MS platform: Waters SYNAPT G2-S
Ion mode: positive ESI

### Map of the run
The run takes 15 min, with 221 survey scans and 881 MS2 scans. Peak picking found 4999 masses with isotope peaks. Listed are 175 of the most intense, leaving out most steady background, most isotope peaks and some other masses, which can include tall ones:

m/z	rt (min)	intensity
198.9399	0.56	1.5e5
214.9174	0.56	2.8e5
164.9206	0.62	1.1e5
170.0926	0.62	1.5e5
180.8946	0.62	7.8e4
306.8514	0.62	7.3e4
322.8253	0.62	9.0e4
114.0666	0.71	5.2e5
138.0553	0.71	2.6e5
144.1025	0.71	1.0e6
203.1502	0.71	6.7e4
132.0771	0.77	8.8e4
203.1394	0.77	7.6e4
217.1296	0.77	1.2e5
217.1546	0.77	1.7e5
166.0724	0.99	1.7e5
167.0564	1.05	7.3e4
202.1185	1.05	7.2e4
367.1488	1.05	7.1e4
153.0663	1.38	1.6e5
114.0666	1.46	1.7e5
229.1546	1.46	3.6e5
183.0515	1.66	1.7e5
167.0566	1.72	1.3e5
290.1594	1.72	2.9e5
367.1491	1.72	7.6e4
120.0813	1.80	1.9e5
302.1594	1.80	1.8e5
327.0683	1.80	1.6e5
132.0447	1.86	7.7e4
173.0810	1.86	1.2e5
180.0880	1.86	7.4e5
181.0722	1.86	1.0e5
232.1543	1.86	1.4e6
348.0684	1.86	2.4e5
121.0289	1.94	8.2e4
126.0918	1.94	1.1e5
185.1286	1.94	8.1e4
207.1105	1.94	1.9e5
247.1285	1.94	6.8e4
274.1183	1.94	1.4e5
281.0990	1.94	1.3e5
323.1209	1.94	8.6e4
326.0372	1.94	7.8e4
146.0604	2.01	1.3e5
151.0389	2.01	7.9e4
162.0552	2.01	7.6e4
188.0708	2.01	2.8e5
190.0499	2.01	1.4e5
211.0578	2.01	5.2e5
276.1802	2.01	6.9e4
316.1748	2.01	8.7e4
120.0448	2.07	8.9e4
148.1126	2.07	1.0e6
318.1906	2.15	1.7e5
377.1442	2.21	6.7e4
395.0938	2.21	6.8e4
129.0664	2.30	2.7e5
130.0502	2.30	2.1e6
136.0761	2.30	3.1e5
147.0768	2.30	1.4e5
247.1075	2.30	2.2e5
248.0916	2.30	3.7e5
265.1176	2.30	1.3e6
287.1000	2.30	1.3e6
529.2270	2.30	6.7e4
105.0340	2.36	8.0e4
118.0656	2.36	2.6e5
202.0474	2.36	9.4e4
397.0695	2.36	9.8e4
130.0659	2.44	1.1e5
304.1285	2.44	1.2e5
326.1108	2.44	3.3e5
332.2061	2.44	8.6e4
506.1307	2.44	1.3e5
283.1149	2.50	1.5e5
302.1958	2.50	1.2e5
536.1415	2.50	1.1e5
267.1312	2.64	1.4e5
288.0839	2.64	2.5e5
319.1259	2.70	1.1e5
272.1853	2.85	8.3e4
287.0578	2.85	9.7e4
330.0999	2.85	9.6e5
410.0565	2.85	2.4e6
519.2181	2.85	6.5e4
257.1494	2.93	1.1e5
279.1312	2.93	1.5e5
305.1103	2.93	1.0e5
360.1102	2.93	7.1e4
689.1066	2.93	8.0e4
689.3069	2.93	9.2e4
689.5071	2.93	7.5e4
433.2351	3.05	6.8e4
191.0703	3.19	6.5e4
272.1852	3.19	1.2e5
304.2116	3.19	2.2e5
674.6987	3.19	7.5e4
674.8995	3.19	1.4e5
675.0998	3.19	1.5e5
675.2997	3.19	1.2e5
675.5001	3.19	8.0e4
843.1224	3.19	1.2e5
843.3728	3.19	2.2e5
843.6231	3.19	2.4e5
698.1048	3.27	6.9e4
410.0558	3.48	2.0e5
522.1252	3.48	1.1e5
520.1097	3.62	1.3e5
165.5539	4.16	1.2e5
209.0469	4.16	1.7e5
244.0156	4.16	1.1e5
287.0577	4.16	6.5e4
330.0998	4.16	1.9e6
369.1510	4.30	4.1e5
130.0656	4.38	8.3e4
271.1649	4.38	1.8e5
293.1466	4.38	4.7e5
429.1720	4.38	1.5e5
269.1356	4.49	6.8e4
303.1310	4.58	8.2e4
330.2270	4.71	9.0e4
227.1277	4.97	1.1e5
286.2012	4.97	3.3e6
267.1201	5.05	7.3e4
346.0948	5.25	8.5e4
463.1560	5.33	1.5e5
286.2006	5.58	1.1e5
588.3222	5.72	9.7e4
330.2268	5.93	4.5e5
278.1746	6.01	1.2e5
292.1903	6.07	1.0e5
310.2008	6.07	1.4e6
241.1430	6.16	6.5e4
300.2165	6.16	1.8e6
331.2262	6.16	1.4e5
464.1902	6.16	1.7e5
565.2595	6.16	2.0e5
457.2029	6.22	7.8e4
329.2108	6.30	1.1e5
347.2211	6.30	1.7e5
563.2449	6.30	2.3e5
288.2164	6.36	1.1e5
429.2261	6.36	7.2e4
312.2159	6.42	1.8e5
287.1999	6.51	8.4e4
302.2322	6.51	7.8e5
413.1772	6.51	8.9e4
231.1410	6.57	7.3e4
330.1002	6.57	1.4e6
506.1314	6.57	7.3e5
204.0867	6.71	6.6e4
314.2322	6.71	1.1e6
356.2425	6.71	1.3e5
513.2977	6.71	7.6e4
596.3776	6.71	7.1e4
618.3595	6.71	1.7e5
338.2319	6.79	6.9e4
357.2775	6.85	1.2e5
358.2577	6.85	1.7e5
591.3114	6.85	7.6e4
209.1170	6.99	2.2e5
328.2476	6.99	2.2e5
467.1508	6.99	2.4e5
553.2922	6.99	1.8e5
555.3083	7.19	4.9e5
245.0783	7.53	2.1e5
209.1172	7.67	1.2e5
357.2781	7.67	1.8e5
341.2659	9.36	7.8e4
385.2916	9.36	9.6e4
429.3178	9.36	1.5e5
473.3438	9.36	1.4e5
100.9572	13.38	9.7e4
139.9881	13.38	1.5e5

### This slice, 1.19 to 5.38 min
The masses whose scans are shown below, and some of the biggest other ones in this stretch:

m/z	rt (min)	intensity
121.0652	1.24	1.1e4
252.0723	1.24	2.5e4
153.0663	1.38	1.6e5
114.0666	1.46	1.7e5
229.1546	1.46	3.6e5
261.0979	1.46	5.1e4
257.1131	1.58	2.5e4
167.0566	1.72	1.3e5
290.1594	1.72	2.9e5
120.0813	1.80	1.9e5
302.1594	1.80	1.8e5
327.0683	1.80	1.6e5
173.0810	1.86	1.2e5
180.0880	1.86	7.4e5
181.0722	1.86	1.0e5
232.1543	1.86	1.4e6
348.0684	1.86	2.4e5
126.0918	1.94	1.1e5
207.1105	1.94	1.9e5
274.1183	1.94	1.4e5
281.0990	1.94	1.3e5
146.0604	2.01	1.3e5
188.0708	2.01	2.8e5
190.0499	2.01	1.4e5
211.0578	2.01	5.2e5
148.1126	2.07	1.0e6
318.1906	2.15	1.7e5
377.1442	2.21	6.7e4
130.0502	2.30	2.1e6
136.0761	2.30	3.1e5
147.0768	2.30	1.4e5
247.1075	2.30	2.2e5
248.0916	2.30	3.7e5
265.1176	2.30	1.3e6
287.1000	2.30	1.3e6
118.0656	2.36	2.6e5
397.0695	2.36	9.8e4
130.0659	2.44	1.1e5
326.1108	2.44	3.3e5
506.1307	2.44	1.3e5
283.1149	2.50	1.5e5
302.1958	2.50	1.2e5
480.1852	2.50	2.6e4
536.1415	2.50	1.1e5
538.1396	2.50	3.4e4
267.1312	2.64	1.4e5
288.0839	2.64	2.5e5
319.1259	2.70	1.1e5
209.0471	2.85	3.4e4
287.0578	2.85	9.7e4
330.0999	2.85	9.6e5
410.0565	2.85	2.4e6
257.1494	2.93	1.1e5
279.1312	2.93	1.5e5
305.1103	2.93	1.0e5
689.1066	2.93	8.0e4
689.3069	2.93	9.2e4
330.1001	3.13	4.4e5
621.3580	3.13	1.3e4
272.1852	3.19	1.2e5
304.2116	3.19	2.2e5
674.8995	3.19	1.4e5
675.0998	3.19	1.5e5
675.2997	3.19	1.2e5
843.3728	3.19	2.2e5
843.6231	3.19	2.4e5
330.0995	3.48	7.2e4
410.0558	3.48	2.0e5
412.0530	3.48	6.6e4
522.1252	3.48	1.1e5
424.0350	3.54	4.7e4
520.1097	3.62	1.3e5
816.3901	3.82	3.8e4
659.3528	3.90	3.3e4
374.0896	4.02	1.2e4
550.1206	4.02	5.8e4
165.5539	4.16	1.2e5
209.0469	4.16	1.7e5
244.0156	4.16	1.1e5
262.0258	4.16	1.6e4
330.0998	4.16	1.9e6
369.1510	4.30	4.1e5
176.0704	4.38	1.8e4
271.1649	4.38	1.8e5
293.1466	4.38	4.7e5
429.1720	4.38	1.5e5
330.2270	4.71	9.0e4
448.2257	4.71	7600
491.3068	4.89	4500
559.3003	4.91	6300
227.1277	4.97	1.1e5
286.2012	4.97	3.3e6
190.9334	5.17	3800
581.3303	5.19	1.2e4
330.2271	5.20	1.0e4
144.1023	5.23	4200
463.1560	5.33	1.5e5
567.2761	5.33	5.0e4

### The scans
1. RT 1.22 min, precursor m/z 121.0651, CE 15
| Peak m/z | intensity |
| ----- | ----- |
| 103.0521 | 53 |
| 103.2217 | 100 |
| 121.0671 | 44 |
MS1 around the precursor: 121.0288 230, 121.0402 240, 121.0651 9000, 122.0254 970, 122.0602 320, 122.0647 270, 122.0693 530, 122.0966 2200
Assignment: Best ion formula, uncertain: C8H9O+. A better scan would help confirm this. Much of the strong signal is not assigned to this ion.

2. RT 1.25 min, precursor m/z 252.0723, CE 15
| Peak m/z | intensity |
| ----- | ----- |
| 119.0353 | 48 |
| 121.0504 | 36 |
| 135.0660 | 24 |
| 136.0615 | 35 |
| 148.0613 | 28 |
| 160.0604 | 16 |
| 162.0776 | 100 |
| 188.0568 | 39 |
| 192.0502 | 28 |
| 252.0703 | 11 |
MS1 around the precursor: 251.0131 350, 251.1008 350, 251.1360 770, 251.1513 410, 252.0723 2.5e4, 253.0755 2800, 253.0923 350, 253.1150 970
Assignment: C9H10N5O4+; most likely C9H9N5O4 as [M+H]+. No structure assigned.
Fragment ions: 252.0703 C9H10N5O4+ (precursor); 192.0502 C7H6N5O2+ (loss of C2H4O2); 188.0568 C8H6N5O+ (loss of CH2O2 + H2O); 162.0776 C7H8N5+ (loss of C2H2O4); 135.0660 C6H7N4+
Possible structures for C9H9N5O4 [M+H]+ (probability): 0.32 2-(9H-purin-6-ylamino)butanedioic acid, O=C(O)CC(Nc1ncnc2[nH]cnc12)C(=O)O; 0.04 O=C(O)CC(N=c1ncnc2[nH][nH]cc1-2)C(=O)O (in silico); 0.64 other

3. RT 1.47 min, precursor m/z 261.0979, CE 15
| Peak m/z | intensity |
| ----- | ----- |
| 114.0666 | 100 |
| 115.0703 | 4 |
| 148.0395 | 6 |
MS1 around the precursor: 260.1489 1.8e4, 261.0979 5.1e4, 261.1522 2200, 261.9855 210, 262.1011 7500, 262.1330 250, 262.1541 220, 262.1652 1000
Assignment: Best ion formula, uncertain: C12H13N4O3+.
Fragment ions: 148.0395 C8H6NO2+; 114.0666 C4H8N3O+

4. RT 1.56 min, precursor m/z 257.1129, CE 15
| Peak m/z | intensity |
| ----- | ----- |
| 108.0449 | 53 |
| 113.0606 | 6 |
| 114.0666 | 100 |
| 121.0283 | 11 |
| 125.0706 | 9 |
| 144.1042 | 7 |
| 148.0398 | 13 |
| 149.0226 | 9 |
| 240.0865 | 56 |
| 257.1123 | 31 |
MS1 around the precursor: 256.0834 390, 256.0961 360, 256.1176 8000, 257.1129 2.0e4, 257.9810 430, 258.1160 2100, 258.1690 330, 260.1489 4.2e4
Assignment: Best ion formula, uncertain: C11H17N2O5+.
Fragment ions: 257.1123 C11H17N2O5+ (precursor); 240.0865 C11H14NO5+ (loss of NH3); 149.0226 C8H5O3+; 148.0398 C8H6NO2+; 125.0706 C6H9N2O+; 121.0283 C7H5O2+; 113.0606 C6H9O2+; 108.0449 C6H6NO+
Possible structures for C11H16N2O5 [M+H]+ (probability): 0.38 1-(beta-Ribofuranosyl)-1,4-dihydronicotinamide, NC(=O)C1=CN(C2OC(CO)C(O)C2O)C=CC1; 0.05 O=C(NC1OC(CO)C(O)C1O)C1C=CC=NC1; 0.04 NC(=O)C1=CN(C2(O)COC(CO)C2O)C=CC1; 0.53 other

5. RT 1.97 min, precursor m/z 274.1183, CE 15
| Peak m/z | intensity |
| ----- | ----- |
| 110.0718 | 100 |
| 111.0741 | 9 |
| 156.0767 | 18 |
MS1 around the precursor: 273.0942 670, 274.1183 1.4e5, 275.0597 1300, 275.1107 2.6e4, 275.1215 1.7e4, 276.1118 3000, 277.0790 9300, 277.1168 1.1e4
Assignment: C14H16N3O3+; most likely C14H15N3O3 as [M+H]+. No structure assigned.
Fragment ions: 156.0767 C6H10N3O2+; 110.0718 C5H8N3+
Possible structures for C14H15N3O3 [M+H]+ (probability): 0.49 O=C(Cc1ccccc1)NC(Cc1cnc[nH]1)C(=O)O; 0.51 other

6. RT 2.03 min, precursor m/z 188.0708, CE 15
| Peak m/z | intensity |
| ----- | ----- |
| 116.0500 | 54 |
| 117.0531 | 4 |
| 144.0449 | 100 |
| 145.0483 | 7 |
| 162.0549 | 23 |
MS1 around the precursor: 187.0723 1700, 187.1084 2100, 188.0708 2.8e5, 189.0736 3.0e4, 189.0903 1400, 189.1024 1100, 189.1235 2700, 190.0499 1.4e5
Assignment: The ion is C11H10NO2+. Class: Indoles and derivatives.
Fragment ions: 162.0549 C9H8NO2+ (loss of C2H2); 144.0449 C9H6NO+ (loss of C2H4O); 116.0500 C8H6N+ (loss of C3H4O2)

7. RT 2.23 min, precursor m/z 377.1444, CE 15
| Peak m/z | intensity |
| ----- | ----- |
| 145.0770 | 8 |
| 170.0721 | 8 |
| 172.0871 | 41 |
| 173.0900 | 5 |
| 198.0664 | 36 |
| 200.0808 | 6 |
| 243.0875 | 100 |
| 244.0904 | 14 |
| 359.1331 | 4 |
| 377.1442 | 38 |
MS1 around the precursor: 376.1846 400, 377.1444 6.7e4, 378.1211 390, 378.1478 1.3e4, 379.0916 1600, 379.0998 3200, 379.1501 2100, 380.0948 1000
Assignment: Level 3: C17H20N4O6 | [M+H]+ | Riboflavin or isomer | Cc1cc2nc3c(=O)[nH]c(=O)nc-3n(CC(O)C(O)C(O)CO)c2cc1C.
Fragment ions: 377.1442 C17H21N4O6+ (precursor); 359.1331 C17H19N4O5+ (loss of H2O); 200.0808 C11H10N3O+; 198.0664 C11H8N3O+; 172.0871 C10H10N3+

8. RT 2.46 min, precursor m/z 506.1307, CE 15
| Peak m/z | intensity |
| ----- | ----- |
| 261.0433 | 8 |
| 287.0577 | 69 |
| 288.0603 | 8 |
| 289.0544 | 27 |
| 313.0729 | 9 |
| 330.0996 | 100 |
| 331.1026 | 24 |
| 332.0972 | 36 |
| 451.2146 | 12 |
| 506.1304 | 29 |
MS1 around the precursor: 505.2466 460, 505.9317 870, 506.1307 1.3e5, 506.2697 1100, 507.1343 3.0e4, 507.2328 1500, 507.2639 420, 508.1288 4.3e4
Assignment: Mass differences fit C6H8O6 to 330.0996. Candidate ion formulas, none certain: C23H24NO12+ 0.25. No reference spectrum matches.

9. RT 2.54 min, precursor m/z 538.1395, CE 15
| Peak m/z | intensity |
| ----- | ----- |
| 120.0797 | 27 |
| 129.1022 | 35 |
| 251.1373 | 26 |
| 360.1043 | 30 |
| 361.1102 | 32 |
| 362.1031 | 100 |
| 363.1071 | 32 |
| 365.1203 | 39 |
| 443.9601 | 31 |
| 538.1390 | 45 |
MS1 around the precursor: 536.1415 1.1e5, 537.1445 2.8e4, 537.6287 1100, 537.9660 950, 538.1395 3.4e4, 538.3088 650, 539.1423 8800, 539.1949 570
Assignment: Candidate ion formulas, none certain: C28H25N3NaO5S+ 0.49. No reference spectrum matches.

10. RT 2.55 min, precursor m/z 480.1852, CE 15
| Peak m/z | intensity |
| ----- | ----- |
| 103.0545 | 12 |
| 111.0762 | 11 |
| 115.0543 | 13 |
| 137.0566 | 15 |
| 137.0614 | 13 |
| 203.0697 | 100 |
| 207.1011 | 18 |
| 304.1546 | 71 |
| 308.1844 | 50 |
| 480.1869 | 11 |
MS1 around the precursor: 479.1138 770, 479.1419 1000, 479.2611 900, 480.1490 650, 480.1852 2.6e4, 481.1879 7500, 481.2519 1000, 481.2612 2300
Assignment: Mass differences fit C6H8O6 to 304.1546. Low-mass fragments fit 115.0543 C9H7+, 103.0545 C8H7+. Formula: undetermined. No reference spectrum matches.

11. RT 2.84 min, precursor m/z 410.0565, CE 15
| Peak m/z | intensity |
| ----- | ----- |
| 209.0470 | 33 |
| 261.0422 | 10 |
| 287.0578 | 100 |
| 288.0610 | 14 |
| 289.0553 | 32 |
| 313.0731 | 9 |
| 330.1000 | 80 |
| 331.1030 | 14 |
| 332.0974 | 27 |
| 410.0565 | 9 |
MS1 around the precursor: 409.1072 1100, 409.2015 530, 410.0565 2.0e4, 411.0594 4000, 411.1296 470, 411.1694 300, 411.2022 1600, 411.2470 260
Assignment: C17H17ClN3O5S+; most likely C17H16ClN3O5S as [M+H]+. No structure assigned.
Fragment ions: 410.0565 C17H17ClN3O5S+ (precursor); 330.1000 C17H17ClN3O2+ (loss of SO3); 313.0731 C17H14ClN2O2+ (loss of H3NO3S); 287.0578 C15H12ClN2O2+; 261.0422 C13H10ClN2O2+
Possible structures for C17H16ClN3O5S [M+H]+ (probability): 0.09 O=S(=O)(O)Oc1ccc2c(c1)N=C(N1CCNCC1)c1cc(Cl)ccc1O2 (in silico); 0.06 O=S(=O)(O)Oc1ccc2c(c1)Oc1ccc(Cl)cc1C(N1CCNCC1)=N2 (in silico); 0.85 other

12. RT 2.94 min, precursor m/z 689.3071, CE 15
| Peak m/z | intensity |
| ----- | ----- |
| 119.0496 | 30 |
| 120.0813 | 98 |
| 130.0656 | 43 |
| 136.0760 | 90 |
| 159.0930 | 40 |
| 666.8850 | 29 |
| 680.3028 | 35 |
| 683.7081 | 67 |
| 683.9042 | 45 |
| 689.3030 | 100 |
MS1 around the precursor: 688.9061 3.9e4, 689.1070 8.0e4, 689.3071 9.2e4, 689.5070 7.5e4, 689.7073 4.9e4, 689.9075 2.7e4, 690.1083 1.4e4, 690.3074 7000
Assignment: Low-mass fragments fit 130.0656 C9H8N+, 120.0813 C8H10N+. Formula: undetermined. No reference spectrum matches. The spectrum may be mixed.

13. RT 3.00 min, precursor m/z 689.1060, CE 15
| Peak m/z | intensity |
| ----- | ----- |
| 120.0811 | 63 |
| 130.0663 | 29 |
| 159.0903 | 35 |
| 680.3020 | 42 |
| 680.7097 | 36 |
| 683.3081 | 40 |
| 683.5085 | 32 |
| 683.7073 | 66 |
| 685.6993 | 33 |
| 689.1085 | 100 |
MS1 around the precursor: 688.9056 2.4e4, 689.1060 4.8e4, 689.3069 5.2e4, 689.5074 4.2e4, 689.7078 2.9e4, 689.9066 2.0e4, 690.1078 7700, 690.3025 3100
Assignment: Low-mass fragments fit 130.0663 C9H8N+, 120.0811 C8H10N+. Formula: undetermined. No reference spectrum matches. The spectrum may be mixed.

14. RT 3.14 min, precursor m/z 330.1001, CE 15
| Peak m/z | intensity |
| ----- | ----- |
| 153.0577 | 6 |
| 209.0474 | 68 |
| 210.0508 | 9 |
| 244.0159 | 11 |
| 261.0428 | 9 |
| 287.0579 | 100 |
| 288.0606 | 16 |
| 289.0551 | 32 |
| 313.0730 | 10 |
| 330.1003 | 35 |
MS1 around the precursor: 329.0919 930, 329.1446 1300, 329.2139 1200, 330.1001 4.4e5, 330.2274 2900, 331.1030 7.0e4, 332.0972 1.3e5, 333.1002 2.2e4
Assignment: C17H17ClN3O2+; most likely C17H16ClN3O2 as [M+H]+. No structure assigned.
Fragment ions: 330.1003 C17H17ClN3O2+ (precursor); 313.0730 C17H14ClN2O2+ (loss of NH3); 287.0579 C15H12ClN2O2+ (loss of C2H5N); 261.0428 C13H10ClN2O2+ (loss of C4H7N); 244.0159 C13H7ClNO2+ (loss of C4H10N2); 209.0474 C10H10ClN2O+
Possible structures for C17H16ClN3O2 [M+H]+ (probability): 0.16 8-Hydroxyamoxapine, Oc1ccc2c(c1)N=C(N1CCNCC1)c1cc(Cl)ccc1O2; 0.16 7-Hydroxyamoxapine, Oc1ccc2c(c1)Oc1ccc(Cl)cc1C(N1CCNCC1)=N2; 0.68 other

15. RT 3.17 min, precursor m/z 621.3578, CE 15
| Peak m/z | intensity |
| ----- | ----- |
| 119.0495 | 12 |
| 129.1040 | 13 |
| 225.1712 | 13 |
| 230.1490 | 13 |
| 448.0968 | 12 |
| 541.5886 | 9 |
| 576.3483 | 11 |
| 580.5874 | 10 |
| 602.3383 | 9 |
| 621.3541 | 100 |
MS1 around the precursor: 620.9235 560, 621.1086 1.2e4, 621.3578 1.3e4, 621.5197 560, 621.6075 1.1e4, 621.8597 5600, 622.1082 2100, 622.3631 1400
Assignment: Likely multiply charged ion. This ion alone may not settle the call. The spectrum may be mixed.

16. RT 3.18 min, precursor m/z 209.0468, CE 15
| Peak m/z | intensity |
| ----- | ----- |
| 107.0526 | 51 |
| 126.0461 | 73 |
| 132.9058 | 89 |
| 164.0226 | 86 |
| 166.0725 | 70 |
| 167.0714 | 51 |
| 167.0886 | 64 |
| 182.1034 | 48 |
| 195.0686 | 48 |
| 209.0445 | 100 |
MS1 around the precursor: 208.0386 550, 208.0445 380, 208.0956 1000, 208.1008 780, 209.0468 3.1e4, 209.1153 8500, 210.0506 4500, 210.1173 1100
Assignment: This mass peaks at the same time as that of scan 11, which has this ion among its fragments, so it may be a piece formed before the scan. Without that clue: Formula: undetermined. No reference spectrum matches.

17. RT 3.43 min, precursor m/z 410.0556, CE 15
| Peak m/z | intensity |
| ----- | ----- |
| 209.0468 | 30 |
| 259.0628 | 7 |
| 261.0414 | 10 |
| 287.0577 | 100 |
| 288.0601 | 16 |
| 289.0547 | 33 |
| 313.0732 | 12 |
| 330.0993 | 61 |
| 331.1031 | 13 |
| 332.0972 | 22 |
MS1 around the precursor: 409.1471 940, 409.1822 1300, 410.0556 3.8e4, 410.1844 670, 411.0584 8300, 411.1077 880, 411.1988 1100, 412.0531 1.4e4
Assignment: C17H17ClN3O5S+; most likely C17H16ClN3O5S as [M+H]+. No structure assigned.
Fragment ions: 330.0993 C17H17ClN3O2+ (loss of SO3); 313.0732 C17H14ClN2O2+ (loss of H3NO3S); 287.0577 C15H12ClN2O2+; 261.0414 C13H10ClN2O2+
Possible structures for C17H16ClN3O5S [M+H]+ (probability): 0.09 O=S(=O)(O)Oc1ccc2c(c1)N=C(N1CCNCC1)c1cc(Cl)ccc1O2 (in silico); 0.06 O=S(=O)(O)Oc1ccc2c(c1)Oc1ccc(Cl)cc1C(N1CCNCC1)=N2 (in silico); 0.85 other

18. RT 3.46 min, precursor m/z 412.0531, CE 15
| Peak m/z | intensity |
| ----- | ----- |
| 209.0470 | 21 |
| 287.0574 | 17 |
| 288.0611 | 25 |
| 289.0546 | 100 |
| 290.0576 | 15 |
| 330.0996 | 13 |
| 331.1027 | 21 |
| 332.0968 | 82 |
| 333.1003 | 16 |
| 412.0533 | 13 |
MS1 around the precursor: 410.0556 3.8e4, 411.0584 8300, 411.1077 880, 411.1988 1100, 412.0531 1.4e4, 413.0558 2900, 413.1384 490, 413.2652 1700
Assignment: C17H17ClN3O5S+; most likely C17H16ClN3O5S as [M+H]+. No structure assigned. The selected precursor is its M+2 isotope peak.

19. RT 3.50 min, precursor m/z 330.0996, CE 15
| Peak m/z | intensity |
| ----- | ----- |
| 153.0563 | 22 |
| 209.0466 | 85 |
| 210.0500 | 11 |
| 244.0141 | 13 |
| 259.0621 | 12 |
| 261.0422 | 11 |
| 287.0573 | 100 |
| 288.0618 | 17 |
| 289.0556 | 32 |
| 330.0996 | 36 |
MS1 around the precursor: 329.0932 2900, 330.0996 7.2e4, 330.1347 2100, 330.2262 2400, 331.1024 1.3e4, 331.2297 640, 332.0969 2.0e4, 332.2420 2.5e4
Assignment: C17H17ClN3O2+; most likely C17H16ClN3O2 as [M+H]+. No structure assigned.
Fragment ions: 330.0996 C17H17ClN3O2+ (precursor); 287.0573 C15H12ClN2O2+ (loss of C2H5N); 261.0422 C13H10ClN2O2+ (loss of C4H7N); 259.0621 C14H12ClN2O+ (loss of C3H5NO); 244.0141 C13H7ClNO2+ (loss of C4H10N2); 209.0466 C10H10ClN2O+
Possible structures for C17H16ClN3O2 [M+H]+ (probability): 0.16 8-Hydroxyamoxapine, Oc1ccc2c(c1)N=C(N1CCNCC1)c1cc(Cl)ccc1O2; 0.16 7-Hydroxyamoxapine, Oc1ccc2c(c1)Oc1ccc(Cl)cc1C(N1CCNCC1)=N2; 0.68 other

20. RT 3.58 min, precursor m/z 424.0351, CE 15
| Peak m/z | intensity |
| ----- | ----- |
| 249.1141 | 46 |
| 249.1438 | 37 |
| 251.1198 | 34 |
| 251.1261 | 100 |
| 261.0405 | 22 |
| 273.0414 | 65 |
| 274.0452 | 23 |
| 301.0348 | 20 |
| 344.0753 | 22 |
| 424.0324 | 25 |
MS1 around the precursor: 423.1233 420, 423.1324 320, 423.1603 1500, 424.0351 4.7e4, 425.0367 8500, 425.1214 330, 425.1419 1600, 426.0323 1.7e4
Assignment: Formula: undetermined. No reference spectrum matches.

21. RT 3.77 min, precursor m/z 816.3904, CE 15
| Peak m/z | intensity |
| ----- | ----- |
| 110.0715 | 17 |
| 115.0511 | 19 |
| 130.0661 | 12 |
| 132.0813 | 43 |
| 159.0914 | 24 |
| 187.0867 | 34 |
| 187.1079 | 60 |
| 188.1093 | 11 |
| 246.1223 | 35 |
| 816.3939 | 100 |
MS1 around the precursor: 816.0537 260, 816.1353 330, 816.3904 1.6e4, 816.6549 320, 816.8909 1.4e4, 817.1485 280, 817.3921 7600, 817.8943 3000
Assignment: Low-mass fragments fit 132.0813 C9H10N+, 130.0661 C9H8N+. Formula: undetermined. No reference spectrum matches. The spectrum may be mixed.

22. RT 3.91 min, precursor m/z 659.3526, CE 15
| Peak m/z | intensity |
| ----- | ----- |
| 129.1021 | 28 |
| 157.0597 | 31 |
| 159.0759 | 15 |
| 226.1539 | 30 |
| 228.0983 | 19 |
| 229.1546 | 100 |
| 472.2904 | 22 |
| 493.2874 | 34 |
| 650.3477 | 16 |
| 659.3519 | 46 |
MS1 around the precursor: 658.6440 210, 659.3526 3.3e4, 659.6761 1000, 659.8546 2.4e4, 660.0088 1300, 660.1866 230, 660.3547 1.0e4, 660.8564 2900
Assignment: Formula: undetermined. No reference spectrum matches.

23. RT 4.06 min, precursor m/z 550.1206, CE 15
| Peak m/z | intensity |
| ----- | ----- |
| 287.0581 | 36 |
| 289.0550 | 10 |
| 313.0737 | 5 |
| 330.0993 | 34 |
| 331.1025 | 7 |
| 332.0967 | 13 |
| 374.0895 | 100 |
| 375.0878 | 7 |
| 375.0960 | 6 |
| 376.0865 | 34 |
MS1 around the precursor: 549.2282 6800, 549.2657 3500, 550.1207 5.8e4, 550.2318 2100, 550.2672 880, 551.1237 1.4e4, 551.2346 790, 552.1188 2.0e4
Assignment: Mass differences fit C6H8O6 to 374.0895. Candidate ion formulas, none certain: C24H24NO14+ 0.21. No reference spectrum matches.

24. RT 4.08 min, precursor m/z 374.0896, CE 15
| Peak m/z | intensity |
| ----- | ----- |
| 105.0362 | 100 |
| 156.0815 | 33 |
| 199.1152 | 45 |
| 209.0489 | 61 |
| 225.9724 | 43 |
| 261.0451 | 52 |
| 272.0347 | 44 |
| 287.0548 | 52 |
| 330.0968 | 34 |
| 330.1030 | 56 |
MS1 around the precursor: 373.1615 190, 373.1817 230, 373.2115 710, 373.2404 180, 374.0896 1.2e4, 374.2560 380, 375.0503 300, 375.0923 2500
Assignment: Low-mass fragments fit 156.0815 C11H10N+. Candidate ion formulas, none certain: C15H20NO8S+ 0.28. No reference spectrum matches.

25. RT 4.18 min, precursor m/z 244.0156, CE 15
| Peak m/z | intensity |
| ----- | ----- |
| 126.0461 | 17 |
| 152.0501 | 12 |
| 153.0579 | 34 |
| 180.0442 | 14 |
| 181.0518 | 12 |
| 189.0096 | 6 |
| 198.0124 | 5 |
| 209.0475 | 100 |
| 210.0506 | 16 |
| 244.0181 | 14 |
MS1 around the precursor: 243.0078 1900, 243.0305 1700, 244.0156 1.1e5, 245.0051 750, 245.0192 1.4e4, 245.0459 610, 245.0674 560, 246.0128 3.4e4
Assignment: The ion is C13H7ClNO2+.
Fragment ions: 244.0181 C13H7ClNO2+ (precursor); 189.0096 C11H6ClO+ (loss of C2HNO); 152.0501 C11H6N+ (loss of C2HClO2)

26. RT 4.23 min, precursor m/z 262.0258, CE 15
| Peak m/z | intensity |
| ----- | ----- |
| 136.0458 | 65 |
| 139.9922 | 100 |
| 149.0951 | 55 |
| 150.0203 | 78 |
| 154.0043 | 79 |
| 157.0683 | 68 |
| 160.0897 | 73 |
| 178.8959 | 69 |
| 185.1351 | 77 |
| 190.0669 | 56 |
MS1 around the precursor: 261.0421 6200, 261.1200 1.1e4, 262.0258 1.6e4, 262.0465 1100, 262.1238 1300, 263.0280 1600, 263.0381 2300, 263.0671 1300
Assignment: Best ion formula, uncertain: C13H9ClNO3+. This ion alone may not settle the call. Much of the strong signal is not assigned to this ion.

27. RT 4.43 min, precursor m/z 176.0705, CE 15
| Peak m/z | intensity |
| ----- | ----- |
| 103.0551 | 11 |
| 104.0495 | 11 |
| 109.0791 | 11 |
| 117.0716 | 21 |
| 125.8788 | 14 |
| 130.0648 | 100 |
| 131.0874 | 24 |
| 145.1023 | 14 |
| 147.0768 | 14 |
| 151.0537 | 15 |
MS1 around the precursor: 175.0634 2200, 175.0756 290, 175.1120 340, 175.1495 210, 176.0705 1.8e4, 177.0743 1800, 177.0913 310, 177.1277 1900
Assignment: C10H10NO2+; most likely C10H9NO2 as [M+H]+. No structure assigned.
Fragment ions: 130.0648 C9H8N+ (loss of CH2O2); 104.0495 C7H6N+ (loss of C3H4O2); 103.0551 C8H7+ (loss of C2H3NO2)
Possible structures for C10H9NO2 [M+H]+ (probability): 0.11 Indole-3-acetic acid, O=C(O)Cc1c[nH]c2ccccc12; 0.89 other

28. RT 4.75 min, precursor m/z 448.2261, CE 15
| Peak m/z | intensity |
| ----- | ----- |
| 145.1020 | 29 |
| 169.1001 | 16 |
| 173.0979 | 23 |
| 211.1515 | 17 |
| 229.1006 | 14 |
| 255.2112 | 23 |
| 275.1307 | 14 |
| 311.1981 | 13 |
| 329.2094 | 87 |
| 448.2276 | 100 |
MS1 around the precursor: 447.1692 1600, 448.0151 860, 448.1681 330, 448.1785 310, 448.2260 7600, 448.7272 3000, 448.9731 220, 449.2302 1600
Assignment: Low-mass fragments fit 145.1020 C11H13+. Candidate ion formulas, none certain: C23H34N3O4S+ 0.19. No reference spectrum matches.

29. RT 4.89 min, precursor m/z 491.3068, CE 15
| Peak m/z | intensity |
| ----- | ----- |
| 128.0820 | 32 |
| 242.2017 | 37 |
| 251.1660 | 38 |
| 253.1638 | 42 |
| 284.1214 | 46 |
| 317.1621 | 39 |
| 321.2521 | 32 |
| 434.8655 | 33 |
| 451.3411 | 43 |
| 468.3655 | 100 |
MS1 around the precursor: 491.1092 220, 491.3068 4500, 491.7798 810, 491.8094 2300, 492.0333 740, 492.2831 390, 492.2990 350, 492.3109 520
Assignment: Formula: undetermined. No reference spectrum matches. The spectrum may be mixed.

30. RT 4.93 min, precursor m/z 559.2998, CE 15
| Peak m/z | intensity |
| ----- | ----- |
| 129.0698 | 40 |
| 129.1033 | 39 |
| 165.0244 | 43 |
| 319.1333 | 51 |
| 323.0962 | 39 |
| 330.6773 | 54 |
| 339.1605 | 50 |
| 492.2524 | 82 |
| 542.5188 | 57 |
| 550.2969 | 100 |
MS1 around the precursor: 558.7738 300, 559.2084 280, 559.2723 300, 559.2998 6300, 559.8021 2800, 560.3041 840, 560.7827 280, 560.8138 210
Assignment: Low-mass fragments fit 129.1033 C6H13N2O+, 129.0698 C10H9+. Formula: undetermined. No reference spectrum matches.

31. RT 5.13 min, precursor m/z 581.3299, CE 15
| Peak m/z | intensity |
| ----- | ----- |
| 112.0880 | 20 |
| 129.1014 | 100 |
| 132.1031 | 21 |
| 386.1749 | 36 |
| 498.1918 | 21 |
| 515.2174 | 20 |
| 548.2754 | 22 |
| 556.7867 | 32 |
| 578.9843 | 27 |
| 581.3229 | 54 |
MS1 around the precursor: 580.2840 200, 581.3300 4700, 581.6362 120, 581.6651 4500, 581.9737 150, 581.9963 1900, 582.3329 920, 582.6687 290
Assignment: Low-mass fragments fit 132.1031 C6H14NO2+. Formula: undetermined. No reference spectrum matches. The spectrum may be mixed.

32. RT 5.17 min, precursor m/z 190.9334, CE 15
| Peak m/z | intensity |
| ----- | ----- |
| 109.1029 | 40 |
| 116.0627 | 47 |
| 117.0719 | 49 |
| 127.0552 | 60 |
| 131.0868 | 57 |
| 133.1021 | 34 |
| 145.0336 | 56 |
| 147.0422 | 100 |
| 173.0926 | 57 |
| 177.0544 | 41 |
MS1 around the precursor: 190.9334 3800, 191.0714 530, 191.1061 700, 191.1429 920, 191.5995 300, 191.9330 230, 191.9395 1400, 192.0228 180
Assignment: Formula: undetermined. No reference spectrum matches. The spectrum may be mixed.

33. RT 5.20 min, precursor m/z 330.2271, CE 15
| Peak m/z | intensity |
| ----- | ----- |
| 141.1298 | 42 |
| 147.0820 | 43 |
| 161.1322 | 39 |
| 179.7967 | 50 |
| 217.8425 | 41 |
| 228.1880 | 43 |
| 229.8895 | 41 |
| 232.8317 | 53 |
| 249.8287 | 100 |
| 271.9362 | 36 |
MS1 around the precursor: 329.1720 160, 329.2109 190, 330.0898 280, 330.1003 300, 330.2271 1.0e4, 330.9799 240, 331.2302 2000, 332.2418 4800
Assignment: Best ion formula, uncertain: C17H32NO5+. A better scan would help confirm this. Much of the strong signal is not assigned to this ion.

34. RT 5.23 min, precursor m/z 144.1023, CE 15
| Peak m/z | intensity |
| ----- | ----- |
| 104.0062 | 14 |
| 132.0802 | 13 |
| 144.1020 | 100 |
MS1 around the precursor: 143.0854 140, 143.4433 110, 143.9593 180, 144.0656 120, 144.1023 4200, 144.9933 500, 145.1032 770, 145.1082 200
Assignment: Best ion formula, uncertain: C7H14NO2+. A better scan would help confirm this.

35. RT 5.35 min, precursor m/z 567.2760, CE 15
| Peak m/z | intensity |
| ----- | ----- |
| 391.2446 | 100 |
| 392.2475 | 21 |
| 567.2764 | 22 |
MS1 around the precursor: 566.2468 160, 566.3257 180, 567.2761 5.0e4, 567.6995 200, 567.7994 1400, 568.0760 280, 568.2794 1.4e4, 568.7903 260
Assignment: C27H44NaO11+; most likely C27H44O11 as [M+Na]+. No structure assigned.
Fragment ions: 567.2764 C27H44NaO11+ (precursor); 391.2446 C21H36NaO5+

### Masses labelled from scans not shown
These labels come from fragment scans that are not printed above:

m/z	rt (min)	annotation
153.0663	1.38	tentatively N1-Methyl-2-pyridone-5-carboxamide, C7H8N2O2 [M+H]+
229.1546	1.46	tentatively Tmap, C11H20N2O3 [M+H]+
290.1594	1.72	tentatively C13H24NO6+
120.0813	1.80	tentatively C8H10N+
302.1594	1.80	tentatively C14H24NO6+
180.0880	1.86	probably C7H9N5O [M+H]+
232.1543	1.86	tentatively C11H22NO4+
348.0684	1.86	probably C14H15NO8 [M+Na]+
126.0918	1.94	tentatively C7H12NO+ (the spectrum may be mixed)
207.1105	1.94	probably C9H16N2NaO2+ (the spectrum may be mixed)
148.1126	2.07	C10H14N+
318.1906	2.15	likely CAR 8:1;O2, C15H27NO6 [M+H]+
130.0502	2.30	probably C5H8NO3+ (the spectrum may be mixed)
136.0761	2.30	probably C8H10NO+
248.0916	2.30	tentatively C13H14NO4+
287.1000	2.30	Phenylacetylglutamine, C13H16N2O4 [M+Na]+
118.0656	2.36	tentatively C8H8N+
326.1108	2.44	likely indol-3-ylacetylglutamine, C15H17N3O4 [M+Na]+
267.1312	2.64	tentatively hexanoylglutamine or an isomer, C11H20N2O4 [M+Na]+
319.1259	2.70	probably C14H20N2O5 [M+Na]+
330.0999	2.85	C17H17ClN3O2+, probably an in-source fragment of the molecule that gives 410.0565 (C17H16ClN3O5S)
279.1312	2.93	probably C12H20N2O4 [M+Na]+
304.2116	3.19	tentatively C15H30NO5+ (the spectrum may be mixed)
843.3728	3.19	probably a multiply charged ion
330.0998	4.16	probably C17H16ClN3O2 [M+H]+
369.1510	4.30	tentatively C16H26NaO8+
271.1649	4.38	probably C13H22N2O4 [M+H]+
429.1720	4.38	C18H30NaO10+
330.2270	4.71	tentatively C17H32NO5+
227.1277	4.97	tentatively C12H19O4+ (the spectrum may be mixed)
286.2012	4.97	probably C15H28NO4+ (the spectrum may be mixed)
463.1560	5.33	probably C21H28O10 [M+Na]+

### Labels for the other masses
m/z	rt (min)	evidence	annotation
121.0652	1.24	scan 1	tentatively C8H9O+ (the spectrum may be mixed)
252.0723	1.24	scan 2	probably C9H9N5O4 [M+H]+
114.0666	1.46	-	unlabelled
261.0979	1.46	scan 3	tentatively C12H13N4O3+
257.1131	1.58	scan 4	tentatively C11H17N2O5+
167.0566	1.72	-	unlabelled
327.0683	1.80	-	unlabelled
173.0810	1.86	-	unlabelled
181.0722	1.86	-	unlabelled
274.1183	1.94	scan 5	probably C14H15N3O3 [M+H]+
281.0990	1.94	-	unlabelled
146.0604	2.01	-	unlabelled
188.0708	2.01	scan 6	C11H10NO2+
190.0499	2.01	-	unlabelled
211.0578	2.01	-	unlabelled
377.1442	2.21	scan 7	tentatively Riboflavin or an isomer, C17H20N4O6 [M+H]+
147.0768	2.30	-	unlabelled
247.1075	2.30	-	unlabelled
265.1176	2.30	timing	probably [M+H]+ of the molecule that gives 287.1000 (Phenylacetylglutamine)
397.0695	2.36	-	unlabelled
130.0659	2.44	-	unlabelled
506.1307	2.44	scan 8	unlabelled
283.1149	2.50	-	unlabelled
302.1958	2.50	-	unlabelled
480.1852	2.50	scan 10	unlabelled
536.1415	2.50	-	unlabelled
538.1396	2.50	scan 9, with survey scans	probably an isotope peak of 536.1415
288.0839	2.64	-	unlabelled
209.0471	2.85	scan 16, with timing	probably an in-source fragment of the molecule that gives 410.0565 (C17H16ClN3O5S)
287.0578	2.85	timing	probably an in-source fragment of the molecule that gives 410.0565 (C17H16ClN3O5S)
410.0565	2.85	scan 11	probably C17H16ClN3O5S [M+H]+
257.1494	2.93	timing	probably [M+H]+ of the molecule that gives 279.1312 (C12H20N2O4)
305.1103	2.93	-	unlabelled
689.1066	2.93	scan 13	unlabelled
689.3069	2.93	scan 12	unlabelled
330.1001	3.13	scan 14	probably C17H16ClN3O2 [M+H]+
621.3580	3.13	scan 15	probably a multiply charged ion
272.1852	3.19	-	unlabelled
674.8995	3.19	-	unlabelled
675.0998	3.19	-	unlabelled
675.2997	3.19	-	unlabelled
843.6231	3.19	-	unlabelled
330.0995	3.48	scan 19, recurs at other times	probably C17H16ClN3O2 [M+H]+ (perhaps background, or a peak's tail)
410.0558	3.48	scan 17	probably C17H16ClN3O5S [M+H]+
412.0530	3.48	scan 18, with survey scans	probably an isotope peak of 410.0558
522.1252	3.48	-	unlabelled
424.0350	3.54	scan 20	unlabelled
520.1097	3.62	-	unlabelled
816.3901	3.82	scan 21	unlabelled
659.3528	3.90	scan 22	unlabelled
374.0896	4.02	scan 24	unlabelled
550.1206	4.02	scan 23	unlabelled
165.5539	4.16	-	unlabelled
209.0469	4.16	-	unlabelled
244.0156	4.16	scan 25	C13H7ClNO2+
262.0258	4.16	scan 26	tentatively C13H9ClNO3+ (the spectrum may be mixed)
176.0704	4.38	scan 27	probably C10H9NO2 [M+H]+
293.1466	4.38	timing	probably [M+Na]+ of the molecule that gives 271.1649 (C13H22N2O4)
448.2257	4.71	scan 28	unlabelled
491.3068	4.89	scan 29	unlabelled
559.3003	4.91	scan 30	unlabelled
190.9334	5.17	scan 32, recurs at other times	unlabelled (perhaps background, or a peak's tail)
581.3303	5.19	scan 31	unlabelled
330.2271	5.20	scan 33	tentatively C17H32NO5+ (the spectrum may be mixed)
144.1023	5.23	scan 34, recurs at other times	tentatively C7H14NO2+ (perhaps background, or a peak's tail)
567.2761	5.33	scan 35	probably C27H44O11 [M+Na]+

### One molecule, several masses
- At 2.30 min, 2 masses probably come from one molecule, Phenylacetylglutamine (C13H16N2O4): 287.1000 [M+Na]+ and 265.1176 [M+H]+.
- At 2.85 min, 4 masses probably come from one molecule, C17H16ClN3O5S: 410.0565 [M+H]+, 209.0471 fragment, 287.0578 fragment and 330.0999 fragment.
- At 2.93 min, 2 masses probably come from one molecule, C12H20N2O4: 279.1312 [M+Na]+ and 257.1494 [M+H]+.
- At 4.38 min, 2 masses probably come from one molecule, C13H22N2O4: 271.1649 [M+H]+ and 293.1466 [M+Na]+.